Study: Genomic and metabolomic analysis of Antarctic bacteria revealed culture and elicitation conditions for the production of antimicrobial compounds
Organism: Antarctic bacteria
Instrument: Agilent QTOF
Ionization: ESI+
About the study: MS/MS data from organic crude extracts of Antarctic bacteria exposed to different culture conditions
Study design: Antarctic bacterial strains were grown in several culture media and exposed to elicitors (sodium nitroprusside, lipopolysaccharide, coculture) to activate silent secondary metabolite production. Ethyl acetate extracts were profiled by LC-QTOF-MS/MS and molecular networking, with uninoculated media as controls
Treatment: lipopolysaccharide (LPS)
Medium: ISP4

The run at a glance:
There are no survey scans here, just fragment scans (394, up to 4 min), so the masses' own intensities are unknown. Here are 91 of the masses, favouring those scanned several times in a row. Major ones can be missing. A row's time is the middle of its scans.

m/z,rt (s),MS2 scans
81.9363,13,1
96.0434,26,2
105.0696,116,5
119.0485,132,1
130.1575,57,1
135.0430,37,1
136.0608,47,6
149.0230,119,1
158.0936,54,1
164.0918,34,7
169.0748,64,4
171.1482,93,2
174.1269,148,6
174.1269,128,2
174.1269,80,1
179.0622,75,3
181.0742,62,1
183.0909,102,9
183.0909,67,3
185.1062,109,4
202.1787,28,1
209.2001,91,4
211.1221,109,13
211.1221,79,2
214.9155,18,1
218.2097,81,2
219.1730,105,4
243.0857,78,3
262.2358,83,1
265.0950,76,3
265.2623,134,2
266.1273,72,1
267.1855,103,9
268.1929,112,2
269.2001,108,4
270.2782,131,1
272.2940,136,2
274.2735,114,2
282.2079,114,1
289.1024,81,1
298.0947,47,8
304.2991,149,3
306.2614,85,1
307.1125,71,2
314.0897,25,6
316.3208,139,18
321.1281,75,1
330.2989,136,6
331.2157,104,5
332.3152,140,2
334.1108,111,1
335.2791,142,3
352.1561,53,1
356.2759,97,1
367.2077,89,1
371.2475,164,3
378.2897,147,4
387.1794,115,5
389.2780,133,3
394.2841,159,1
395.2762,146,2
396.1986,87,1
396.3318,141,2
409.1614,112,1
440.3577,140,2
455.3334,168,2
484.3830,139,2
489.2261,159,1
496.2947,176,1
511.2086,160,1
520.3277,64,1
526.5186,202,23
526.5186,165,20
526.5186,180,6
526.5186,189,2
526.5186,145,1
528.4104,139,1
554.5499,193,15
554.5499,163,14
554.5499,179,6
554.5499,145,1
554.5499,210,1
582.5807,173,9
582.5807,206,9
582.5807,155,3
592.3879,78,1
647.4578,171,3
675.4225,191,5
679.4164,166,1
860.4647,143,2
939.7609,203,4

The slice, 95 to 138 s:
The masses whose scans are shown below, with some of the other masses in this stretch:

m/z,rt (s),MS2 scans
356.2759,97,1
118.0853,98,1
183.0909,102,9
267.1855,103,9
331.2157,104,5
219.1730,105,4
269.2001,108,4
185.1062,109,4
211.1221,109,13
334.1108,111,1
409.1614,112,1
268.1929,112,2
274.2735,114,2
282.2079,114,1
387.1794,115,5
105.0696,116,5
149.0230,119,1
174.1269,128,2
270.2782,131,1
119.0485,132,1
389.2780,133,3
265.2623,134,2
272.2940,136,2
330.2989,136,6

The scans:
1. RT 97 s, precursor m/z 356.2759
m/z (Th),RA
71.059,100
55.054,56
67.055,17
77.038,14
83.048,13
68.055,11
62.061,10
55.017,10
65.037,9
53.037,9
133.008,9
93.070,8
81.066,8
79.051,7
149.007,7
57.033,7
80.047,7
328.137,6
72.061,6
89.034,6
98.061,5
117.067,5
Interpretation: Ion formula probably C20H38NO4+. A better scan would help confirm this. Much of the strong signal is not assigned to this ion.

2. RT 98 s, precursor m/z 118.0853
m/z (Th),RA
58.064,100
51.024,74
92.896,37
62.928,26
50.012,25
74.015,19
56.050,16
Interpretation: The ion is C5H12NO2+.
Fragment ions: 58.064 C3H8N+ (loss of C2H4O2); 56.050 C3H6N+ (loss of C2H6O2); 51.024 C4H3+

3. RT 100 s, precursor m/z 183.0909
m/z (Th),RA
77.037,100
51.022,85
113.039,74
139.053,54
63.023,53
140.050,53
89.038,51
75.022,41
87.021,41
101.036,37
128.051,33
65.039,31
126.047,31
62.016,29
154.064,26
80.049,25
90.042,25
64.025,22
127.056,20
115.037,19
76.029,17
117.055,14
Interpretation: C12H11N2+; most likely C12H10N2 as [M+H]+. No structure assigned.
Candidates for C12H10N2 [M+H]+, with the chance of each: 0.07 5,10-dihydrophenazine, c1ccc2c(c1)Nc1ccccc1N2; 0.05 9H-carbazol-3-amine, Nc1ccc2[nH]c3ccccc3c2c1; 0.88 other
Fragment ions: 154.064 C11H8N+ (loss of CH3N); 140.050 C10H6N+ (loss of C2H5N); 139.053 C11H7+ (loss of CH4N2); 128.051 C9H6N+ (loss of C3H5N); 113.039 C9H5+ (loss of C3H6N2); 89.038 C7H5+ (loss of C5H6N2); 80.049 C5H6N+ (loss of C7H5N); 77.037 C6H5+ (loss of C6H6N2); 65.039 C5H5+ (loss of C7H6N2); 63.023 C5H3+ (loss of C7H8N2); 51.022 C4H3+ (loss of C8H8N2)

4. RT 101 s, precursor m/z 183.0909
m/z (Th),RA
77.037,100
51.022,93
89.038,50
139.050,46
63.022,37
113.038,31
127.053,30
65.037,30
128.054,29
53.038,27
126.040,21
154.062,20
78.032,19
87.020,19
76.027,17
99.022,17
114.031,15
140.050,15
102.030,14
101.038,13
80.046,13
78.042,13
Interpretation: C12H11N2+; most likely C12H10N2 as [M+H]+. No structure assigned.
Candidates for C12H10N2 [M+H]+, with the chance of each: 0.07 5,10-dihydrophenazine, c1ccc2c(c1)Nc1ccccc1N2; 0.05 9H-carbazol-3-amine, Nc1ccc2[nH]c3ccccc3c2c1; 0.88 other
Fragment ions: 140.050 C10H6N+ (loss of C2H5N); 127.053 C10H7+ (loss of C2H4N2); 113.038 C9H5+ (loss of C3H6N2); 101.038 C8H5+ (loss of C4H6N2); 89.038 C7H5+ (loss of C5H6N2); 78.032 C5H4N+ (loss of C7H7N); 77.037 C6H5+ (loss of C6H6N2); 65.037 C5H5+ (loss of C7H6N2); 63.022 C5H3+ (loss of C7H8N2); 53.038 C4H5+ (loss of C8H6N2); 51.022 C4H3+ (loss of C8H8N2)

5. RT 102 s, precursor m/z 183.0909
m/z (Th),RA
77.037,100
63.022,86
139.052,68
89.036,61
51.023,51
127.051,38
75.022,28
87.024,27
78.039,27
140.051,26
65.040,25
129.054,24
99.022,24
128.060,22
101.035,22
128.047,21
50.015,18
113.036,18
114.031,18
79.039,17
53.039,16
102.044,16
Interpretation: C12H11N2+; most likely C12H10N2 as [M+H]+. No structure assigned.
Candidates for C12H10N2 [M+H]+, with the chance of each: 0.07 5,10-dihydrophenazine, c1ccc2c(c1)Nc1ccccc1N2; 0.05 9H-carbazol-3-amine, Nc1ccc2[nH]c3ccccc3c2c1; 0.88 other
Fragment ions: 140.051 C10H6N+ (loss of C2H5N); 139.052 C11H7+ (loss of CH4N2); 77.037 C6H5+ (loss of C6H6N2); 65.040 C5H5+ (loss of C7H6N2); 63.022 C5H3+ (loss of C7H8N2); 53.039 C4H5+ (loss of C8H6N2); 51.023 C4H3+ (loss of C8H8N2)

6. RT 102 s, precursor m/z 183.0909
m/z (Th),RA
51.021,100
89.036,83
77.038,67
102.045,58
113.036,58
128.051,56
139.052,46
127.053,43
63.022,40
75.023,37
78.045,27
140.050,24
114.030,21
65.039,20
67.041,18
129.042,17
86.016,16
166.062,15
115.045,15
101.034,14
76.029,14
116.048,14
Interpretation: C12H11N2+; most likely C12H10N2 as [M+H]+. No structure assigned.
Fragment ions: 140.050 C10H6N+ (loss of C2H5N); 127.053 C10H7+ (loss of C2H4N2); 116.048 C8H6N+ (loss of C4H5N); 77.038 C6H5+ (loss of C6H6N2); 65.039 C5H5+ (loss of C7H6N2); 63.022 C5H3+ (loss of C7H8N2); 51.021 C4H3+ (loss of C8H8N2)

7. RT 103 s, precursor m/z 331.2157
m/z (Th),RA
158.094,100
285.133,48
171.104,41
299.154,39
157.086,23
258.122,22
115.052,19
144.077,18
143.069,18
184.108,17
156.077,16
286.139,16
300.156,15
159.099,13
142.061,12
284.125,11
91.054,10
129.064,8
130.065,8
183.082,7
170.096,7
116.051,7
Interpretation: Ion formula probably C23H27N2+. A better scan would help confirm this. Much of the strong signal is not assigned to this ion.

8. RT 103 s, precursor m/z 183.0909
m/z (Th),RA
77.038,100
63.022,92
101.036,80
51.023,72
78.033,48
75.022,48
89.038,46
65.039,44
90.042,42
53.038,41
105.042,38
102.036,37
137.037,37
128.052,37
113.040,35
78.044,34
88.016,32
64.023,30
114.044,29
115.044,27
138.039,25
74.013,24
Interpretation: C12H11N2+; most likely C12H10N2 as [M+H]+. No structure assigned.
Candidates for C12H10N2 [M+H]+, with the chance of each: 0.15 5,10-dihydrophenazine, c1ccc2c(c1)Nc1ccccc1N2; 0.03 9H-carbazol-3-amine, Nc1ccc2[nH]c3ccccc3c2c1; 0.82 other
Fragment ions: 113.040 C9H5+ (loss of C3H6N2); 89.038 C7H5+ (loss of C5H6N2); 78.033 C5H4N+ (loss of C7H7N); 77.038 C6H5+ (loss of C6H6N2); 65.039 C5H5+ (loss of C7H6N2); 63.022 C5H3+ (loss of C7H8N2); 53.038 C4H5+ (loss of C8H6N2); 51.023 C4H3+ (loss of C8H8N2)

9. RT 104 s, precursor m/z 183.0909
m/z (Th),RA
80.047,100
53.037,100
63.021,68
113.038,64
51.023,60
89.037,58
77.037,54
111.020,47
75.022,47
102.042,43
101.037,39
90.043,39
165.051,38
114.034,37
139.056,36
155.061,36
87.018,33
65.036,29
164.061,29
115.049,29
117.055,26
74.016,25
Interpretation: C12H11N2+; most likely C12H10N2 as [M+H]+. No structure assigned. A better scan would help confirm this.
Fragment ions: 155.061 C10H7N2+ (loss of C2H4); 113.038 C9H5+ (loss of C3H6N2); 101.037 C8H5+ (loss of C4H6N2); 89.037 C7H5+ (loss of C5H6N2); 77.037 C6H5+ (loss of C6H6N2); 63.021 C5H3+ (loss of C7H8N2); 53.037 C4H5+ (loss of C8H6N2); 51.023 C4H3+ (loss of C8H8N2)

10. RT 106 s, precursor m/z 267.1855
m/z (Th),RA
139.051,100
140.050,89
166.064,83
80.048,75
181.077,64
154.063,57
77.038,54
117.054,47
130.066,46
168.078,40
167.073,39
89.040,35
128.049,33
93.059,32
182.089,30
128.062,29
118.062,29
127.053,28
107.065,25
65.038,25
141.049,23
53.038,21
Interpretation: The ion is C18H23N2+. A better scan would help confirm this.
Fragment ions: 181.077 C12H9N2+ (loss of C6H14); 166.064 C12H8N+ (loss of C6H15N); 154.063 C11H8N+ (loss of C7H15N); 140.050 C10H6N+ (loss of C8H17N); 130.066 C9H8N+ (loss of C9H15N); 128.049 C9H6N+ (loss of C9H17N); 127.053 C10H7+ (loss of C8H16N2); 80.048 C5H6N+ (loss of C13H17N); 77.038 C6H5+ (loss of C12H18N2); 65.038 C5H5+; 53.038 C4H5+

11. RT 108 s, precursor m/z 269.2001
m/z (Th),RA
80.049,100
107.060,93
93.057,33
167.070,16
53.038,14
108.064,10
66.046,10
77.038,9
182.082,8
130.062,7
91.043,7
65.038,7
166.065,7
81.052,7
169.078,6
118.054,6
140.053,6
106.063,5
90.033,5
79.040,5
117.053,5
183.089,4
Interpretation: [M+H]+ of C18H24N2, probably 6PPD, CC(C)CC(C)Nc1ccc(Nc2ccccc2)cc1. Likely class: Organonitrogen compounds.
Candidates for C18H24N2 [M+H]+, with the chance of each: 0.89 6PPD, CC(C)CC(C)Nc1ccc(Nc2ccccc2)cc1; 0.04 4-N-hexan-2-yl-1-N-phenylbenzene-1,4-diamine, CCCCC(C)Nc1ccc(Nc2ccccc2)cc1; 0.07 other
Fragment ions: 183.089 C12H11N2+ (loss of C6H14); 107.060 C6H7N2+ (loss of C12H18); 106.063 C7H8N+ (loss of C11H17N); 90.033 C6H4N+ (loss of C12H21N); 80.049 C5H6N+ (loss of C13H19N); 77.038 C6H5+ phenyl; 65.038 C5H5+; 53.038 C4H5+

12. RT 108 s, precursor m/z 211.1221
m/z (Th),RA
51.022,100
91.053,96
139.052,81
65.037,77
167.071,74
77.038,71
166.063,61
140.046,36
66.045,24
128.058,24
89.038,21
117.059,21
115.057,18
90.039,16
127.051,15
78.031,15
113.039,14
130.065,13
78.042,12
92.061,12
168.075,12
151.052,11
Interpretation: C14H15N2+; most likely C14H14N2 as [M+H]+. No structure assigned.
Candidates for C14H14N2 [M+H]+, with the chance of each: 0.07 N,N-diphenylaziridin-1-amine, c1ccc(N(c2ccccc2)N2CC2)cc1; 0.05 2-ethenyl-1,1-diphenylhydrazine, C=CNN(c1ccccc1)c1ccccc1; 0.88 other
Fragment ions: 166.063 C12H8N+ (loss of C2H7N); 139.052 C11H7+ (loss of C3H8N2); 130.065 C9H8N+ (loss of C5H7N); 113.039 C9H5+ (loss of C5H10N2); 91.053 C7H7+ (loss of C7H8N2); 89.038 C7H5+ (loss of C7H10N2); 77.038 C6H5+ (loss of C8H10N2); 65.037 C5H5+ (loss of C9H10N2); 51.022 C4H3+ (loss of C10H12N2)

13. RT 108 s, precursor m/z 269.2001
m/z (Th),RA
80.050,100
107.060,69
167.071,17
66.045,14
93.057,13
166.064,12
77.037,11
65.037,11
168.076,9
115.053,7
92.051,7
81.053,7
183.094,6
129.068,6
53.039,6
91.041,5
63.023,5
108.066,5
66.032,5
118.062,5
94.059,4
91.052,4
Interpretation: C18H24N2, [M+H]+: 6PPD or an isomer (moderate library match). CC(C)CC(C)Nc1ccc(Nc2ccccc2)cc1.
Fragment ions: 107.060 C6H7N2+ (loss of C12H18); 80.050 C5H6N+ (loss of C13H19N); 65.037 C5H5+; 53.039 C4H5+

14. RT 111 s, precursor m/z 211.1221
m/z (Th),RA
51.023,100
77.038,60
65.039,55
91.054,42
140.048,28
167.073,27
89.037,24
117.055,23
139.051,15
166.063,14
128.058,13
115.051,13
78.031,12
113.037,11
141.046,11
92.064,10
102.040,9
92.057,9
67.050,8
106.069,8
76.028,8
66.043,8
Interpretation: C14H15N2+; most likely C14H14N2 as [M+H]+. No structure assigned.
Candidates for C14H14N2 [M+H]+, with the chance of each: 0.07 N,N-diphenylaziridin-1-amine, c1ccc(N(c2ccccc2)N2CC2)cc1; 0.05 2-ethenyl-1,1-diphenylhydrazine, C=CNN(c1ccccc1)c1ccccc1; 0.88 other
Fragment ions: 140.048 C10H6N+ (loss of C4H9N); 91.054 C7H7+ (loss of C7H8N2); 89.037 C7H5+ (loss of C7H10N2); 77.038 C6H5+ (loss of C8H10N2); 65.039 C5H5+ (loss of C9H10N2); 51.023 C4H3+ (loss of C10H12N2)

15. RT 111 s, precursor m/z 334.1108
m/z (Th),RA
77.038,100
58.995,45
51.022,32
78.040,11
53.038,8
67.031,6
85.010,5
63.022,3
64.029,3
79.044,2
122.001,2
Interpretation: [M]+ of C18H16N5S, probably Thiazolyl Blue cation, Cc1nc(-[n+]2nc(-c3ccccc3)nn2-c2ccccc2)sc1C. Likely class: Azoles.
Candidates for C18H16N5S [M]+, with the chance of each: 0.82 Thiazolyl Blue cation, Cc1nc(-[n+]2nc(-c3ccccc3)nn2-c2ccccc2)sc1C; 0.18 other
Fragment ions: 85.010 C4H5S+; 77.038 C6H5+ phenyl; 58.995 C2H3S+; 53.038 C4H5+; 51.022 C4H3+

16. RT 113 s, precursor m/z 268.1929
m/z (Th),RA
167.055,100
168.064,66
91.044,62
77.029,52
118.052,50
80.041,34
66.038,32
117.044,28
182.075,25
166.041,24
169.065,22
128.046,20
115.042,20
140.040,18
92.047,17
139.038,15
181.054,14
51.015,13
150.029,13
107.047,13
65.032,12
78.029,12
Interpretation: Formula: undetermined. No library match.

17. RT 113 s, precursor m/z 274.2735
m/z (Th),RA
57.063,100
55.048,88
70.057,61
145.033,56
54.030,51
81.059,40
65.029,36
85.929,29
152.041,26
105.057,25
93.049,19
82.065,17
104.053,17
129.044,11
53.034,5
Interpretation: Ion formula probably C16H36NO2+. A better scan would help confirm this. Much of the strong signal is not assigned to this ion.

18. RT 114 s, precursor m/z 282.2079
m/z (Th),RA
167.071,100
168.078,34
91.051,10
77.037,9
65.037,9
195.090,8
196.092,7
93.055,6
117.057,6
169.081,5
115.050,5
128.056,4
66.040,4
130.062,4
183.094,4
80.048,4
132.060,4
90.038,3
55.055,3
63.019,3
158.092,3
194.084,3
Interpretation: Reads as siloxane background ion. A better scan would help confirm this.

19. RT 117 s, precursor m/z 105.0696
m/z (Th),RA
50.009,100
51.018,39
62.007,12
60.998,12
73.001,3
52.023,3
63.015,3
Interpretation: The ion is C8H9+. Much of the strong signal is not assigned to this ion.

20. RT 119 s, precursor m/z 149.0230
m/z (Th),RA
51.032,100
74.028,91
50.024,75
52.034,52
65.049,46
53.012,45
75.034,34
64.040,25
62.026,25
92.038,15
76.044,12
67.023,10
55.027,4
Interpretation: Ion formula probably C8H5O3+. Much of the strong signal is not assigned to this ion.

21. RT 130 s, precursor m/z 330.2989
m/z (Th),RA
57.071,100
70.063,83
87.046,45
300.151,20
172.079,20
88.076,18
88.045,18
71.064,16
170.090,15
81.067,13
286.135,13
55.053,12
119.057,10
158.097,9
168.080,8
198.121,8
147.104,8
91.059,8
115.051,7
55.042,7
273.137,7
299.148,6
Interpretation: The ion is C19H40NO3+.

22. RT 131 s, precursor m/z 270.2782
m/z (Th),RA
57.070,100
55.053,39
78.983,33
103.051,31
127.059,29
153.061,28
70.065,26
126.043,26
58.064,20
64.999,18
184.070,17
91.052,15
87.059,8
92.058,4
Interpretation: C17H36NO+; most likely C17H35NO as [M+H]+. No structure assigned. Much of the strong signal is not assigned to this ion.

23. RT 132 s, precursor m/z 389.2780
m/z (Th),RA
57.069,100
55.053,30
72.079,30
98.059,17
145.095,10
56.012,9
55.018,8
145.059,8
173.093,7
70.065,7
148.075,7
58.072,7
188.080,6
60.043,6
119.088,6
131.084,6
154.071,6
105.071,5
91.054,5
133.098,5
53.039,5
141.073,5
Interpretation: Ranked ion formulas (unconfirmed): C23H37N2O3+, score 0.61. Top candidate: [M+H]+ of C23H36N2O3. Under C23H37N2O3+: fragments: 173.093 C7H13N2O3+, 148.075 C9H10NO+, 145.095 C6H13N2O2+, 145.059 C5H9N2O3+, 133.098 C5H13N2O2+, 131.084 C10H11+, 105.071 C8H9+, 98.059 C5H8NO+, 91.054 C7H7+, 72.079 C4H10N+, 70.065 C4H8N+, 60.043 C2H6NO+, 57.069 C4H9+, 56.012 C2H2NO+, 55.053 C4H7+, 55.018 C3H3O+, 53.039 C4H5+. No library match.

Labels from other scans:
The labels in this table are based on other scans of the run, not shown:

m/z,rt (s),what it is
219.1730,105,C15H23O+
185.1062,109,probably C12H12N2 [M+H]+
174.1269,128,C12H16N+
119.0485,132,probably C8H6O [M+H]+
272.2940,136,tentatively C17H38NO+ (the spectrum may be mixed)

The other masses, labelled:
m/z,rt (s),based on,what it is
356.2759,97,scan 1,tentatively C20H38NO4+ (the spectrum may be mixed)
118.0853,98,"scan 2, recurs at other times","C5H12NO2+ (perhaps background, or a peak's tail)"
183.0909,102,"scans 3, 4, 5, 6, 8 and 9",probably C12H10N2 [M+H]+
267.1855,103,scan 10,probably C18H23N2+
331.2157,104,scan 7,tentatively C23H27N2+ (the spectrum may be mixed)
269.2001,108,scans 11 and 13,"likely 6PPD, C18H24N2 [M+H]+, usually a lab contaminant"
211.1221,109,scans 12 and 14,probably C14H14N2 [M+H]+
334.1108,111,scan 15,"likely Thiazolyl Blue cation, C18H16N5S [M]+"
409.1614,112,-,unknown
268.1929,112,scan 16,unknown
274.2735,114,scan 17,tentatively C16H36NO2+ (the spectrum may be mixed)
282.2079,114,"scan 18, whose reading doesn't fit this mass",unknown
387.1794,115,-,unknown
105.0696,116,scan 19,probably C8H9+ (the spectrum may be mixed)
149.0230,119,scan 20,tentatively C8H5O3+ (the spectrum may be mixed)
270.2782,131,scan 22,probably C17H35NO [M+H]+ (the spectrum may be mixed)
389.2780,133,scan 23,unknown
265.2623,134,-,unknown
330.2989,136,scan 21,probably C19H40NO3+